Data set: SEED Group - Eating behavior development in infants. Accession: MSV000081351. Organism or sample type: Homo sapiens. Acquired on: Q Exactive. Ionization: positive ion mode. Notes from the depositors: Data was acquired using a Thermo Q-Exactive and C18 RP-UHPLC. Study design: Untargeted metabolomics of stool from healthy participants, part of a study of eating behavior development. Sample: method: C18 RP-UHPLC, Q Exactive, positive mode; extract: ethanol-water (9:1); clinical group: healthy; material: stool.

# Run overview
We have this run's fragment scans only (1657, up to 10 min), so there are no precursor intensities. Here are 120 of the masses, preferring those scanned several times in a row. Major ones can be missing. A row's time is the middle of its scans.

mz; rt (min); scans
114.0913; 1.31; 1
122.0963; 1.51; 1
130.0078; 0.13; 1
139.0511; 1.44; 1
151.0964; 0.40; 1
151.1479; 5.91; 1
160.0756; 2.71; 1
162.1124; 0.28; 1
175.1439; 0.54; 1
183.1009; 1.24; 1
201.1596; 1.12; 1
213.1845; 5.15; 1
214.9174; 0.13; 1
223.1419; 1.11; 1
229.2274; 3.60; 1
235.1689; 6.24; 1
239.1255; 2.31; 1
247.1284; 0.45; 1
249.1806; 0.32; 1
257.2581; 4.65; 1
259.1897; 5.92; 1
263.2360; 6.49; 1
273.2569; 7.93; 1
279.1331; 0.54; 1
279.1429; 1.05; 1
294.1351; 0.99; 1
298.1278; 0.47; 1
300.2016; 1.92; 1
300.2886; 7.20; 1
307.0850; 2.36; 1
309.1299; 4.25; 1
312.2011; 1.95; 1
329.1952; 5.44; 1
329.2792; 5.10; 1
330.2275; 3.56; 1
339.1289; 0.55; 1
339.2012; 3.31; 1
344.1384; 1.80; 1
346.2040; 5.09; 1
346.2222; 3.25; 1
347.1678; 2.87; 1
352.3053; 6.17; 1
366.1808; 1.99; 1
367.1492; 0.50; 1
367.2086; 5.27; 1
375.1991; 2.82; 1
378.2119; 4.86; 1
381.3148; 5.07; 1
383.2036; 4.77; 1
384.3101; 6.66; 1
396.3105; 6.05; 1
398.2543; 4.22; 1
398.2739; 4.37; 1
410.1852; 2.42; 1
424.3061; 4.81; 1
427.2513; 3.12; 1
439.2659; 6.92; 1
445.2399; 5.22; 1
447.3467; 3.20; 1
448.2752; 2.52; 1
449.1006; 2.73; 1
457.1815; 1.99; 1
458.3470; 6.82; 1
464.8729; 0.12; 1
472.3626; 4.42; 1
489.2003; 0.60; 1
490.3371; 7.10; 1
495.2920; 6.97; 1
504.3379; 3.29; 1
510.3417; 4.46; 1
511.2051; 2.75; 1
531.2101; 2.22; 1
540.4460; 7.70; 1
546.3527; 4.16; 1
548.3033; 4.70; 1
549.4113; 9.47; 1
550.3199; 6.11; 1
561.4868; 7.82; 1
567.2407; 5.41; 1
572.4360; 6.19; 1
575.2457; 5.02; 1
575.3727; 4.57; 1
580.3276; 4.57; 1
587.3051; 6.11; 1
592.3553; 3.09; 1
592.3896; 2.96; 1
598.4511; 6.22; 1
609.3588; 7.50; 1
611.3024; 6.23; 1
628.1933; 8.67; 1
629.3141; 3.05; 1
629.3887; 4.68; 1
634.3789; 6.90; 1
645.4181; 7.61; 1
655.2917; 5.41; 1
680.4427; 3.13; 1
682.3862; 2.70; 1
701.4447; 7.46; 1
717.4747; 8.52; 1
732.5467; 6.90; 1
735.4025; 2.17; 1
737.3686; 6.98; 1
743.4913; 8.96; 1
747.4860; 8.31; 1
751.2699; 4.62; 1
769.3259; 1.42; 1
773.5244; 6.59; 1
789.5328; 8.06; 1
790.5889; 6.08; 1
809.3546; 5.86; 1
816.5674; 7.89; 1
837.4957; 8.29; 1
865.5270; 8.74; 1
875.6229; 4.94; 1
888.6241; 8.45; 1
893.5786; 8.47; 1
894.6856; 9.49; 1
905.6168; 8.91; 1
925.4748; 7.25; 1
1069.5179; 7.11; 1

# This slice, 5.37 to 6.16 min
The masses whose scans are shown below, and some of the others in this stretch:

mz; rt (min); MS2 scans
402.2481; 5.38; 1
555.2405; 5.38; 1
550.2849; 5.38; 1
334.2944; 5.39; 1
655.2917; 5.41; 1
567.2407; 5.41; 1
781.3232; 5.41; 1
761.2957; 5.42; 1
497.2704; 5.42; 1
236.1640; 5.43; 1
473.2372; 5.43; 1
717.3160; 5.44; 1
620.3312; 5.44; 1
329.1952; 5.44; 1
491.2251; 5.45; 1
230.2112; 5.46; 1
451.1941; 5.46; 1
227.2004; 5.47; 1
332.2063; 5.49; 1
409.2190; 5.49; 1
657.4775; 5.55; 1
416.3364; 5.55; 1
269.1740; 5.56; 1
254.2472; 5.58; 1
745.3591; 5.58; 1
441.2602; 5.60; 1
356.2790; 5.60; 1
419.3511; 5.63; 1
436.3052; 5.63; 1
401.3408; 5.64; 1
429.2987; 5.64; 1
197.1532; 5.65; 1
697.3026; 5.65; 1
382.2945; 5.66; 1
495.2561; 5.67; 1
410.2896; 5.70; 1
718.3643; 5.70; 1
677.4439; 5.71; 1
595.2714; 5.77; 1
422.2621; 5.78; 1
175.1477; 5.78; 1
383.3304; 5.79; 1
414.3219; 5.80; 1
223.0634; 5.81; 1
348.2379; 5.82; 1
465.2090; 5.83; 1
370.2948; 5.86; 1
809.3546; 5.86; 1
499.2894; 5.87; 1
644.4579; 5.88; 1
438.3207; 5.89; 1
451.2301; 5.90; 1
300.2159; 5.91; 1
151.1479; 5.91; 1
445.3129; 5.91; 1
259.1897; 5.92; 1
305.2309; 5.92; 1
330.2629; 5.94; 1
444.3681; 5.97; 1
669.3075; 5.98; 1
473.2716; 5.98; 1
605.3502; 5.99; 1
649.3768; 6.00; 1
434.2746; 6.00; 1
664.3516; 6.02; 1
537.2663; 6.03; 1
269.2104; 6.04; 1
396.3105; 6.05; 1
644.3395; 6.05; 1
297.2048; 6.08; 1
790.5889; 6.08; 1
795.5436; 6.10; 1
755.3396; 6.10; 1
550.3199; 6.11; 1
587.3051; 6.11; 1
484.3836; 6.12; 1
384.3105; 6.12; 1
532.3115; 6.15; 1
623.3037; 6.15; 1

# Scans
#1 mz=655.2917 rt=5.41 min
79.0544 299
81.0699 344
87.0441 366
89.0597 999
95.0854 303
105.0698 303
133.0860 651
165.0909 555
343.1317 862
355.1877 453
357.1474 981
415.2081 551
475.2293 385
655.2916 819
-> Losses from the precursor: C6H12O6 to 475.2293. Low-mass fragments fit 105.0698 C8H9+, 95.0854 C7H11+, 89.0597 C4H9O2+, 87.0441 C4H7O2+, 81.0699 C6H9+, 79.0544 C6H7+.

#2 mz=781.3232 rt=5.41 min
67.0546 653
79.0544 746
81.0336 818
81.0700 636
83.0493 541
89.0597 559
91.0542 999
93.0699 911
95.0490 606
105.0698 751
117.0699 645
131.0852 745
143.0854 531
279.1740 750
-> Low-mass fragments fit 143.0854 C11H11+, 131.0852 C10H11+, 117.0699 C9H9+, 105.0698 C8H9+, 93.0699 C7H9+, 91.0542 C7H7+, 89.0597 C4H9O2+, 83.0493 C5H7O+, 81.0700 C6H9+, 81.0336 C5H5O+, 79.0544 C6H7+, 67.0546 C5H7+.

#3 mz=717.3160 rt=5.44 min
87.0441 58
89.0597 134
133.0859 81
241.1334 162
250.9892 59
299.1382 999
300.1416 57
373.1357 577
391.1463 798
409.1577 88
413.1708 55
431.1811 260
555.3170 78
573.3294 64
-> Low-mass fragments fit 89.0597 C4H9O2+, 87.0441 C4H7O2+.

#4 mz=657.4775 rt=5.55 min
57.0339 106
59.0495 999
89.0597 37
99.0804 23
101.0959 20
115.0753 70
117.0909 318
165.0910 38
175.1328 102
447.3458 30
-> PPG (11), CC(O)COC(C)COC(C)COC(C)COC(C)COC(C)COC(C)COC(C)COC(C)COC(C)COC(C)CO; C33H68O12, [M+H]+. No standard was run. Confidence 0.92. Class: Organooxygen compounds.
Structure candidates for C33H68O12 [M+H]+, most likely first:
92% PPG (11), CC(O)COC(C)COC(C)COC(C)COC(C)COC(C)COC(C)COC(C)COC(C)COC(C)COC(C)CO
8% none of these
Peak assignments:
m/z 175.1328 C9H19O3+
m/z 117.0909 C6H13O2+
m/z 115.0753 C6H11O2+
m/z 59.0495 C3H7O+
m/z 57.0339 C3H5O+

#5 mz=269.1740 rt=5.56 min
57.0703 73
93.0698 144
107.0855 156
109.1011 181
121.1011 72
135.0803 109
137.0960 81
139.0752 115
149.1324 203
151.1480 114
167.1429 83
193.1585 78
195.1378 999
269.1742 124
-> Likely formula C15H24O4 ([M+H]+, ion C15H25O4+). Confidence 0.91.
Peak assignments:
m/z 269.1742 precursor
m/z 195.1378 C12H19O2+
m/z 193.1585 C13H21O+
m/z 167.1429 C11H19O+
m/z 151.1480 C11H19+
m/z 149.1324 C11H17+
m/z 139.0752 C8H11O2+
m/z 137.0960 C9H13O+
m/z 135.0803 C9H11O+
m/z 121.1011 C9H13+
m/z 109.1011 C8H13+
m/z 107.0855 C8H11+
m/z 93.0698 C7H9+
m/z 57.0703 C4H9+

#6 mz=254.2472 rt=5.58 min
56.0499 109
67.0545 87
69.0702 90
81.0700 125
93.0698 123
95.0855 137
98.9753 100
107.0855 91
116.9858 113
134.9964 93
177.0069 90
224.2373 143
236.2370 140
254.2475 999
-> The ion is C16H32NO+. Confidence 1.00.
Peak assignments:
m/z 254.2475 precursor
m/z 236.2370 C16H30N+
m/z 224.2373 C15H30N+
m/z 107.0855 C8H11+
m/z 95.0855 C7H11+
m/z 93.0698 C7H9+
m/z 81.0700 C6H9+
m/z 69.0702 C5H9+
m/z 67.0545 C5H7+
m/z 56.0499 C3H6N+

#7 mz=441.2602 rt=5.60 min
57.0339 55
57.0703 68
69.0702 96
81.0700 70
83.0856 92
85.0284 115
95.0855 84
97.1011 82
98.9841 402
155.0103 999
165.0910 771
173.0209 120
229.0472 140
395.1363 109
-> The ion is C25H38NaO5+. This ion alone may not settle the call. Confidence 0.94.
Peak assignments:
m/z 229.0472 C11H10NaO4+
m/z 173.0209 C8H6NaO3+
m/z 165.0910 C10H13O2+
m/z 97.1011 C7H13+
m/z 95.0855 C7H11+
m/z 85.0284 C4H5O2+
m/z 83.0856 C6H11+
m/z 81.0700 C6H9+
m/z 69.0702 C5H9+
m/z 57.0703 C4H9+
m/z 57.0339 C3H5O+

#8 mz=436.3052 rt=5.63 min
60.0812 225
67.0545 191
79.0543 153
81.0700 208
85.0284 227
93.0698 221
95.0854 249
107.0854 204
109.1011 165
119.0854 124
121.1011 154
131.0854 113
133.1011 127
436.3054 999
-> acylcarnitine; CAR 18:4;O; C25H41NO5; [M+H]+.
Peak assignments:
m/z 436.3054 precursor
m/z 131.0854 C10H11+
m/z 121.1011 C9H13+
m/z 119.0854 C9H11+
m/z 109.1011 C8H13+
m/z 107.0854 C8H11+
m/z 95.0854 C7H11+
m/z 93.0698 C7H9+
m/z 85.0284 C4H5O2+
m/z 81.0700 C6H9+
m/z 79.0543 C6H7+
m/z 67.0545 C5H7+
m/z 60.0812 C3H10N+

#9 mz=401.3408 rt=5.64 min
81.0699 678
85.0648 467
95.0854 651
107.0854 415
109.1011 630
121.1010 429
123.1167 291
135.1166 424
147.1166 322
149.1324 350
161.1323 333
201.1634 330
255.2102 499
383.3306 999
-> The ion is C27H45O2+. Confidence 1.00.
Peak assignments:
m/z 383.3306 C27H43O+
m/z 255.2102 C19H27+
m/z 201.1634 C15H21+
m/z 161.1323 C12H17+
m/z 149.1324 C11H17+
m/z 147.1166 C11H15+
m/z 135.1166 C10H15+
m/z 123.1167 C9H15+
m/z 121.1010 C9H13+
m/z 109.1011 C8H13+
m/z 107.0854 C8H11+
m/z 95.0854 C7H11+
m/z 85.0648 C5H9O+
m/z 81.0699 C6H9+

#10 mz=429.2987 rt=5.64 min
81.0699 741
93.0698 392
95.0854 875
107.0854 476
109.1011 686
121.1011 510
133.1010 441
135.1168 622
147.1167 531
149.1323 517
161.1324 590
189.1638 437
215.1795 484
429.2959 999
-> Low-mass fragments fit 161.1324 C12H17+, 149.1323 C11H17+, 147.1167 C11H15+, 135.1168 C10H15+, 121.1011 C9H13+, 109.1011 C8H13+, 107.0854 C8H11+, 95.0854 C7H11+, 93.0698 C7H9+, 81.0699 C6H9+.

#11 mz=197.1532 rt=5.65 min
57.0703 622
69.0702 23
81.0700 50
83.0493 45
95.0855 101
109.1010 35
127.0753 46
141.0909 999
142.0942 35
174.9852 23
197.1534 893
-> Likely formula C12H20O2 ([M+H]+, ion C12H21O2+). Confidence 0.94.
Structure candidates for C12H20O2 [M+H]+, most likely first:
44% 2-tert-butyl-5,5-dimethylcyclohexane-1,3-dione, CC1(C)CC(=O)C(C(C)(C)C)C(=O)C1
6% 5,5-dimethyl-3-(2-methylpropoxy)cyclohex-2-en-1-one, CC(C)COC1=CC(=O)CC(C)(C)C1
50% none of these
Peak assignments:
m/z 197.1534 precursor
m/z 141.0909 C8H13O2+
m/z 127.0753 C7H11O2+
m/z 95.0855 C7H11+
m/z 83.0493 C5H7O+
m/z 81.0700 C6H9+
m/z 57.0703 C4H9+

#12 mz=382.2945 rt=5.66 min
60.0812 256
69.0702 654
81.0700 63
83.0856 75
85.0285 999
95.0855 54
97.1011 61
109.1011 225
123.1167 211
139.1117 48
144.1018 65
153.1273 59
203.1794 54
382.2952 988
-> Level 3: CAR 15:2 | C22H39NO4 | [M+H]+.
Peak assignments:
m/z 382.2952 precursor
m/z 203.1794 C15H23+
m/z 153.1273 C10H17O+
m/z 144.1018 C7H14NO2+
m/z 139.1117 C9H15O+
m/z 123.1167 C9H15+
m/z 109.1011 C8H13+
m/z 97.1011 C7H13+
m/z 95.0855 C7H11+
m/z 85.0285 C4H5O2+
m/z 83.0856 C6H11+
m/z 81.0700 C6H9+
m/z 69.0702 C5H9+
m/z 60.0812 C3H10N+

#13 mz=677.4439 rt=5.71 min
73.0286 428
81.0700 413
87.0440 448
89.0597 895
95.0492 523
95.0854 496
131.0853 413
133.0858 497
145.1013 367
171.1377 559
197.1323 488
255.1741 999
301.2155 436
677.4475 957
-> Candidate ion formulas, none certain: C35H65O12+ 0.09. Low-mass fragments fit 145.1013 C11H13+, 131.0853 C10H11+, 95.0854 C7H11+, 95.0492 C6H7O+, 89.0597 C4H9O2+, 87.0440 C4H7O2+, 81.0700 C6H9+, 73.0286 C3H5O2+.

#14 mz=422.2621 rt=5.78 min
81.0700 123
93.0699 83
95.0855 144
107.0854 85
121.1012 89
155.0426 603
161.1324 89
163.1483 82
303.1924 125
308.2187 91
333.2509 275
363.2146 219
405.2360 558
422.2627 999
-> [M+Na]+ of C20H37N3O5; a weak lead is CCCCCCCCCCCCCC(=O)NCC(=O)NC(CC(N)=O)C(=O)O or something close to it. Confidence 0.51. Class: Carboxylic acids and derivatives.
Structure candidates for C20H37N3O5 [M+Na]+, most likely first:
12% CCCCCCCCCCCCCC(=O)NCC(=O)NC(CC(N)=O)C(=O)O
88% none of these
Peak assignments:
m/z 422.2627 precursor
m/z 405.2360 C20H34N2NaO5+
m/z 363.2146 C19H32NaO5+
m/z 333.2509 C18H34N2NaO2+
m/z 163.1483 C12H19+
m/z 161.1324 C12H17+
m/z 155.0426 C4H8N2NaO3+
m/z 121.1012 C9H13+
m/z 107.0854 C8H11+
m/z 95.0855 C7H11+
m/z 93.0699 C7H9+
m/z 81.0700 C6H9+

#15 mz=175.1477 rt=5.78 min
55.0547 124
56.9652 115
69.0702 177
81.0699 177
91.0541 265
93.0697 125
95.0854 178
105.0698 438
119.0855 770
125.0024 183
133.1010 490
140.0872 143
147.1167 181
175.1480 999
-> The ion is C13H19+. Confidence 1.00.
Peak assignments:
m/z 175.1480 precursor
m/z 147.1167 C11H15+
m/z 119.0855 C9H11+
m/z 105.0698 C8H9+
m/z 95.0854 C7H11+
m/z 93.0697 C7H9+
m/z 91.0541 C7H7+
m/z 81.0699 C6H9+
m/z 69.0702 C5H9+
m/z 55.0547 C4H7+

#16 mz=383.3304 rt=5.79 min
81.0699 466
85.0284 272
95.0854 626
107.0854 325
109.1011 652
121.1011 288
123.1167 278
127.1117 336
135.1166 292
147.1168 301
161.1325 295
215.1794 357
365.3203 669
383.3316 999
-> [M+H-H2O]+ of 24-oxocholesterol (LMST01010133) (C27H44O2); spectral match. CC(C)C(=O)CCC(C)C1CCC2C3CC=C4CC(O)CCC4(C)C3CCC12C.
Peak assignments:
m/z 383.3316 precursor
m/z 365.3203 C27H41+
m/z 215.1794 C16H23+
m/z 161.1325 C12H17+
m/z 147.1168 C11H15+
m/z 135.1166 C10H15+
m/z 127.1117 C8H15O+ (*C(C)CCC(=O)C(C)C)
m/z 123.1167 C9H15+
m/z 121.1011 C9H13+
m/z 109.1011 C8H13+
m/z 107.0854 C8H11+
m/z 95.0854 C7H11+
m/z 81.0699 C6H9+

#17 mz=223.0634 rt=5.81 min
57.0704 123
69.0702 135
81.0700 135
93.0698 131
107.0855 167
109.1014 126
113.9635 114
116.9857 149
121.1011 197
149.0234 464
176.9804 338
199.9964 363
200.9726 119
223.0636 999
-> Low-mass fragments fit 107.0855 C8H11+, 93.0698 C7H9+, 81.0700 C6H9+, 69.0702 C5H9+, 57.0704 C4H9+.

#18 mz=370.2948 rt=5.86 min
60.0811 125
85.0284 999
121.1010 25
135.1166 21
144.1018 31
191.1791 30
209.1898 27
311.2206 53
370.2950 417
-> Likely formula C21H40NO4 ([M]+, ion C21H40NO4+). Confidence 0.89.
Peak assignments:
m/z 370.2950 precursor
m/z 311.2206 C18H31O4+
m/z 85.0284 C4H5O2+
m/z 60.0811 C3H10N+

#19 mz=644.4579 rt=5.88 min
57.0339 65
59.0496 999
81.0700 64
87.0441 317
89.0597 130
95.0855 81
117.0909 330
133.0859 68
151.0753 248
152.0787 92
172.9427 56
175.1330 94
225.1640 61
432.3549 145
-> Likely formula C31H62O12 ([M+NH4]+, ion C31H66NO12+). Confidence 0.90.
Peak assignments:
m/z 225.1640 C17H21+
m/z 175.1330 C9H19O3+
m/z 151.0753 C9H11O2+
m/z 117.0909 C6H13O2+
m/z 95.0855 C7H11+
m/z 89.0597 C4H9O2+
m/z 87.0441 C4H7O2+
m/z 81.0700 C6H9+
m/z 59.0496 C3H7O+
m/z 57.0339 C3H5O+

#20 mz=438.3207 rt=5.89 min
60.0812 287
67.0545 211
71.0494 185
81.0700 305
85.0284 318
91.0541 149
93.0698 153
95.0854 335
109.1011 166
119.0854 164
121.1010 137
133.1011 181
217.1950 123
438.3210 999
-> Fragments are those of a acylcarnitine. Mass fits CAR 18:3;O, C25H43NO5, as [M+H]+.
Peak assignments:
m/z 438.3210 precursor
m/z 217.1950 C16H25+
m/z 121.1010 C9H13+
m/z 119.0854 C9H11+
m/z 109.1011 C8H13+
m/z 95.0854 C7H11+
m/z 93.0698 C7H9+
m/z 91.0541 C7H7+
m/z 85.0284 C4H5O2+
m/z 81.0700 C6H9+
m/z 71.0494 C4H7O+
m/z 67.0545 C5H7+
m/z 60.0812 C3H10N+

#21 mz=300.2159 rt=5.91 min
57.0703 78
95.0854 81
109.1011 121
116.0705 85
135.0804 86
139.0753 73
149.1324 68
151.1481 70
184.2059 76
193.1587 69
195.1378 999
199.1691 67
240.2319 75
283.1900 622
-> The ion is C16H30NO4+. Confidence 1.00.
Peak assignments:
m/z 283.1900 C16H27O4+
m/z 199.1691 C12H23O2+
m/z 195.1378 C12H19O2+
m/z 193.1587 C13H21O+
m/z 184.2059 C12H26N+
m/z 151.1481 C11H19+
m/z 149.1324 C11H17+
m/z 139.0753 C8H11O2+
m/z 135.0804 C9H11O+
m/z 109.1011 C8H13+
m/z 95.0854 C7H11+
m/z 57.0703 C4H9+

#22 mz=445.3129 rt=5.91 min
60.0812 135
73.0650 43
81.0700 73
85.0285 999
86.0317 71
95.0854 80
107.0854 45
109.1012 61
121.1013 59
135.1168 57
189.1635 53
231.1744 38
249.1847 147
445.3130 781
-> Low-mass fragments fit 135.1168 C10H15+, 121.1013 C9H13+, 109.1012 C8H13+, 95.0854 C7H11+, 85.0285 C4H5O2+, 81.0700 C6H9+, 60.0812 C3H10N+.

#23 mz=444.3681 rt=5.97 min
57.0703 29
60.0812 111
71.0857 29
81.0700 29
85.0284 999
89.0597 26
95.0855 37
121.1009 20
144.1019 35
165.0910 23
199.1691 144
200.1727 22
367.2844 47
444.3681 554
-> Fragments are those of a acylcarnitine. Mass fits CAR 18:0;O, C25H49NO5, as [M+H]+.
Peak assignments:
m/z 444.3681 precursor
m/z 367.2844 C22H39O4+
m/z 199.1691 C12H23O2+
m/z 85.0284 C4H5O2+
m/z 60.0812 C3H10N+

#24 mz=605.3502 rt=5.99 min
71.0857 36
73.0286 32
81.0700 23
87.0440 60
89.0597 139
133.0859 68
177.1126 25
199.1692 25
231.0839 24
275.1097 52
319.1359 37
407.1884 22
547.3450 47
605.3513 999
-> Likely formula C28H54O12 ([M+Na]+, ion C28H54NaO12+). Confidence 0.92.
Structure candidates for C28H54O12 [M+Na]+, most likely first:
43% CCCCCCCCCC(=O)OCCOCCOCCOCCOCCOCCOCCOCCOCC(=O)O
57% none of these
Peak assignments:
m/z 605.3513 precursor
m/z 407.1884 C16H32NaO10+
m/z 319.1359 C12H24NaO8+
m/z 275.1097 C10H20NaO7+
m/z 231.0839 C8H16NaO6+
m/z 199.1692 C12H23O2+
m/z 177.1126 C8H17O4+
m/z 89.0597 C4H9O2+
m/z 87.0440 C4H7O2+
m/z 81.0700 C6H9+
m/z 73.0286 C3H5O2+
m/z 71.0857 C5H11+

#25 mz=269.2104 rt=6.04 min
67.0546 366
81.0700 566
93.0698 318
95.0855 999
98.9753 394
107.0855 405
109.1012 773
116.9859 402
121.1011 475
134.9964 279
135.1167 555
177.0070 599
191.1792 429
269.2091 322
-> The ion is C16H29O3+. Confidence 0.98.
Peak assignments:
m/z 269.2091 precursor
m/z 191.1792 C14H23+
m/z 135.1167 C10H15+
m/z 121.1011 C9H13+
m/z 109.1012 C8H13+
m/z 107.0855 C8H11+
m/z 95.0855 C7H11+
m/z 93.0698 C7H9+
m/z 81.0700 C6H9+
m/z 67.0546 C5H7+

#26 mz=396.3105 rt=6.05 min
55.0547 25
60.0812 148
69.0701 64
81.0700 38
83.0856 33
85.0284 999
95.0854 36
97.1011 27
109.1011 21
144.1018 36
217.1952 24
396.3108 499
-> Fragments are those of a acylcarnitine. Mass fits CAR 16:2, C23H41NO4, as [M+H]+.
Peak assignments:
m/z 396.3108 precursor
m/z 85.0284 C4H5O2+
m/z 69.0701 C5H9+
m/z 60.0812 C3H10N+

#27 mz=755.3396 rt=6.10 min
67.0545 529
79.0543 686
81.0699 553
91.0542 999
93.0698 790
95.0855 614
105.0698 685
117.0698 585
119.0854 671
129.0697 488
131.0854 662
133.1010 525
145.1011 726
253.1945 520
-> Candidate ion formulas, none certain: C27H55N4O20+ 0.18; C44H51O11+ 0.13. Low-mass fragments fit 145.1011 C11H13+, 131.0854 C10H11+, 129.0697 C10H9+, 119.0854 C9H11+, 117.0698 C9H9+, 105.0698 C8H9+, 95.0855 C7H11+, 93.0698 C7H9+, 91.0542 C7H7+, 81.0699 C6H9+, 79.0543 C6H7+, 67.0545 C5H7+.

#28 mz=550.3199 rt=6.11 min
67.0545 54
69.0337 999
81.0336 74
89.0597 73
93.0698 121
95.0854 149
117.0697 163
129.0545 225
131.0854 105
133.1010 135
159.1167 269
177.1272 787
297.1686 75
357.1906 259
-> Likely formula C26H44O11 ([M+NH4]+, ion C26H48NO11+). Confidence 0.94.
Peak assignments:
m/z 357.1906 C18H29O7+
m/z 297.1686 C16H25O5+
m/z 177.1272 C12H17O+
m/z 159.1167 C12H15+
m/z 131.0854 C10H11+
m/z 129.0545 C6H9O3+
m/z 117.0697 C9H9+
m/z 95.0854 C7H11+
m/z 93.0698 C7H9+
m/z 89.0597 C4H9O2+
m/z 81.0336 C5H5O+
m/z 69.0337 C4H5O+
m/z 67.0545 C5H7+

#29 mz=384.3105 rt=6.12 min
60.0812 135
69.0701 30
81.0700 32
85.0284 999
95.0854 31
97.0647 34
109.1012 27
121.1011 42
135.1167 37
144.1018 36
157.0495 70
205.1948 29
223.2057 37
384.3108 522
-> acylcarnitine; CAR 15:1; C22H41NO4; [M+H]+.
Peak assignments:
m/z 384.3108 precursor
m/z 157.0495 C7H9O4+
m/z 121.1011 C9H13+
m/z 85.0284 C4H5O2+
m/z 60.0812 C3H10N+

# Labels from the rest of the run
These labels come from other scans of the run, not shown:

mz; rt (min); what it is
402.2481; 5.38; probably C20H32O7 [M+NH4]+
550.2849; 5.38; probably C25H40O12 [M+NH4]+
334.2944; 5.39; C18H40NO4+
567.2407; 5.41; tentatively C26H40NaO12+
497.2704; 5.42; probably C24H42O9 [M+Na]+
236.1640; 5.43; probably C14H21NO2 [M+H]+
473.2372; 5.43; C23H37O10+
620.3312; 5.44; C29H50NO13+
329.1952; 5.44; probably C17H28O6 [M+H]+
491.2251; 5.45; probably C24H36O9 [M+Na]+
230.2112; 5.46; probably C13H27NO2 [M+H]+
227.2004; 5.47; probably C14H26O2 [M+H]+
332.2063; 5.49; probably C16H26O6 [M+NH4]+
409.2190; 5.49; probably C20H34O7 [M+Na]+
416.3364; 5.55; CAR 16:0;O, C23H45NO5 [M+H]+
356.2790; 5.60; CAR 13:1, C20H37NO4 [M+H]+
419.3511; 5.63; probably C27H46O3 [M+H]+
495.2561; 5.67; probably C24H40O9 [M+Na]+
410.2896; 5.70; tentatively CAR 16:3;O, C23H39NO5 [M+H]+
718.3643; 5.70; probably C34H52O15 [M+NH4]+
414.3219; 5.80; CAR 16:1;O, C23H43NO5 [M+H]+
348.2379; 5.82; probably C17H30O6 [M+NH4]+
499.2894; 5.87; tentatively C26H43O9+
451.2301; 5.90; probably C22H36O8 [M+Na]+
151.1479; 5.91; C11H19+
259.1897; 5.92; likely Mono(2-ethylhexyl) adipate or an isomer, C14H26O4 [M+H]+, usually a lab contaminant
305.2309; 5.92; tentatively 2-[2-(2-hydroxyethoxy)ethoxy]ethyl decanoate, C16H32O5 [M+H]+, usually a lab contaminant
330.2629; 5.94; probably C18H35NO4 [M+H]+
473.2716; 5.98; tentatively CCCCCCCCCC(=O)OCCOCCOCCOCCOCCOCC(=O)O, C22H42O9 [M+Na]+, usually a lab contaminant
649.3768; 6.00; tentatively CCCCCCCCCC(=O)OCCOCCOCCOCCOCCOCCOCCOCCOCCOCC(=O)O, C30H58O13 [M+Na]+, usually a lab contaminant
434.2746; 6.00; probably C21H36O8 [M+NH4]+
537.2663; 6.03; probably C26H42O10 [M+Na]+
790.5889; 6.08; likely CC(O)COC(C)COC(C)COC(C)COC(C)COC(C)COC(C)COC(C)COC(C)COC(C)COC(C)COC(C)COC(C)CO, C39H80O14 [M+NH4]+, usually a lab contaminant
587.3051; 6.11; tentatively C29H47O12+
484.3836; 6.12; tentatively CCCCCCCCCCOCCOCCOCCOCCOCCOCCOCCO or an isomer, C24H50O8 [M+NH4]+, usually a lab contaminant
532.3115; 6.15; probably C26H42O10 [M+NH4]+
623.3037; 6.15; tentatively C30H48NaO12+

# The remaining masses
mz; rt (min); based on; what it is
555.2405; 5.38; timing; probably [M+Na]+ of the molecule that gives 550.2849 (C25H40O12)
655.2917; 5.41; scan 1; unknown
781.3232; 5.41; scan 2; unknown
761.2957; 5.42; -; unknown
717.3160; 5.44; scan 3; unknown
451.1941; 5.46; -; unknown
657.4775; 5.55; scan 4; PPG (11), C33H68O12 [M+H]+, usually a lab contaminant
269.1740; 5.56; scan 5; probably C15H24O4 [M+H]+
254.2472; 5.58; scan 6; C16H32NO+
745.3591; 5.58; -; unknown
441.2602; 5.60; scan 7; probably C25H38NaO5+
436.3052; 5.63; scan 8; CAR 18:4;O, C25H41NO5 [M+H]+
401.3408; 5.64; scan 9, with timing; probably [M+H-H2O]+ of the molecule that gives 419.3511 (C27H46O3)
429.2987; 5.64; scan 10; unknown
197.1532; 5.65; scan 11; probably C12H20O2 [M+H]+
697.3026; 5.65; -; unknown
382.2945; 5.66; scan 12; CAR 15:2, C22H39NO4 [M+H]+
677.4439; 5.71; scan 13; unknown
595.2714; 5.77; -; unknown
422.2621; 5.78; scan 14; tentatively CCCCCCCCCCCCCC(=O)NCC(=O)NC(CC(N)=O)C(=O)O or an isomer, C20H37N3O5 [M+Na]+
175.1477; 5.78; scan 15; C13H19+
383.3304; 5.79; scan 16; putatively 24-oxocholesterol (LMST01010133), C27H44O2 [M+H-H2O]+
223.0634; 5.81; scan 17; unknown
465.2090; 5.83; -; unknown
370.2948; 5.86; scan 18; probably C21H40NO4 [M]+
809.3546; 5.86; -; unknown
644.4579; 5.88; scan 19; probably C31H62O12 [M+NH4]+
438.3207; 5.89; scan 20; CAR 18:3;O, C25H43NO5 [M+H]+
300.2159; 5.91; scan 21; C16H30NO4+
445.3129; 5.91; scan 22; unknown
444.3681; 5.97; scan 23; CAR 18:0;O, C25H49NO5 [M+H]+
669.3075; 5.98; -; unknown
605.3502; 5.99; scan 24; probably C28H54O12 [M+Na]+
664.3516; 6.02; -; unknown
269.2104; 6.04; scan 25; C16H29O3+
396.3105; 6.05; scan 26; CAR 16:2, C23H41NO4 [M+H]+
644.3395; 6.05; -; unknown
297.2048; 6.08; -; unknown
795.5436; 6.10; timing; probably [M+Na]+ of the molecule that gives 790.5889 (C39H80O14), usually a lab contaminant
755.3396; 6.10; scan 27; unknown
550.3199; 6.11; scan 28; probably C26H44O11 [M+NH4]+
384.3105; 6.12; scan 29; CAR 15:1, C22H41NO4 [M+H]+

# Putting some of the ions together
- At 5.38 min, 2 masses probably come from one molecule, C25H40O12: 550.2849 [M+NH4]+ and 555.2405 [M+Na]+.
- At 5.63 min, 2 masses probably come from one molecule, C27H46O3: 419.3511 [M+H]+ and 401.3408 [M+H-H2O]+.
- At 6.08 min, 2 masses probably come from one molecule, likely CC(O)COC(C)COC(C)COC(C)COC(C)COC(C)COC(C)COC(C)COC(C)COC(C)COC(C)COC(C)COC(C)CO (C39H80O14), usually a lab contaminant: 790.5889 [M+NH4]+ and 795.5436 [M+Na]+.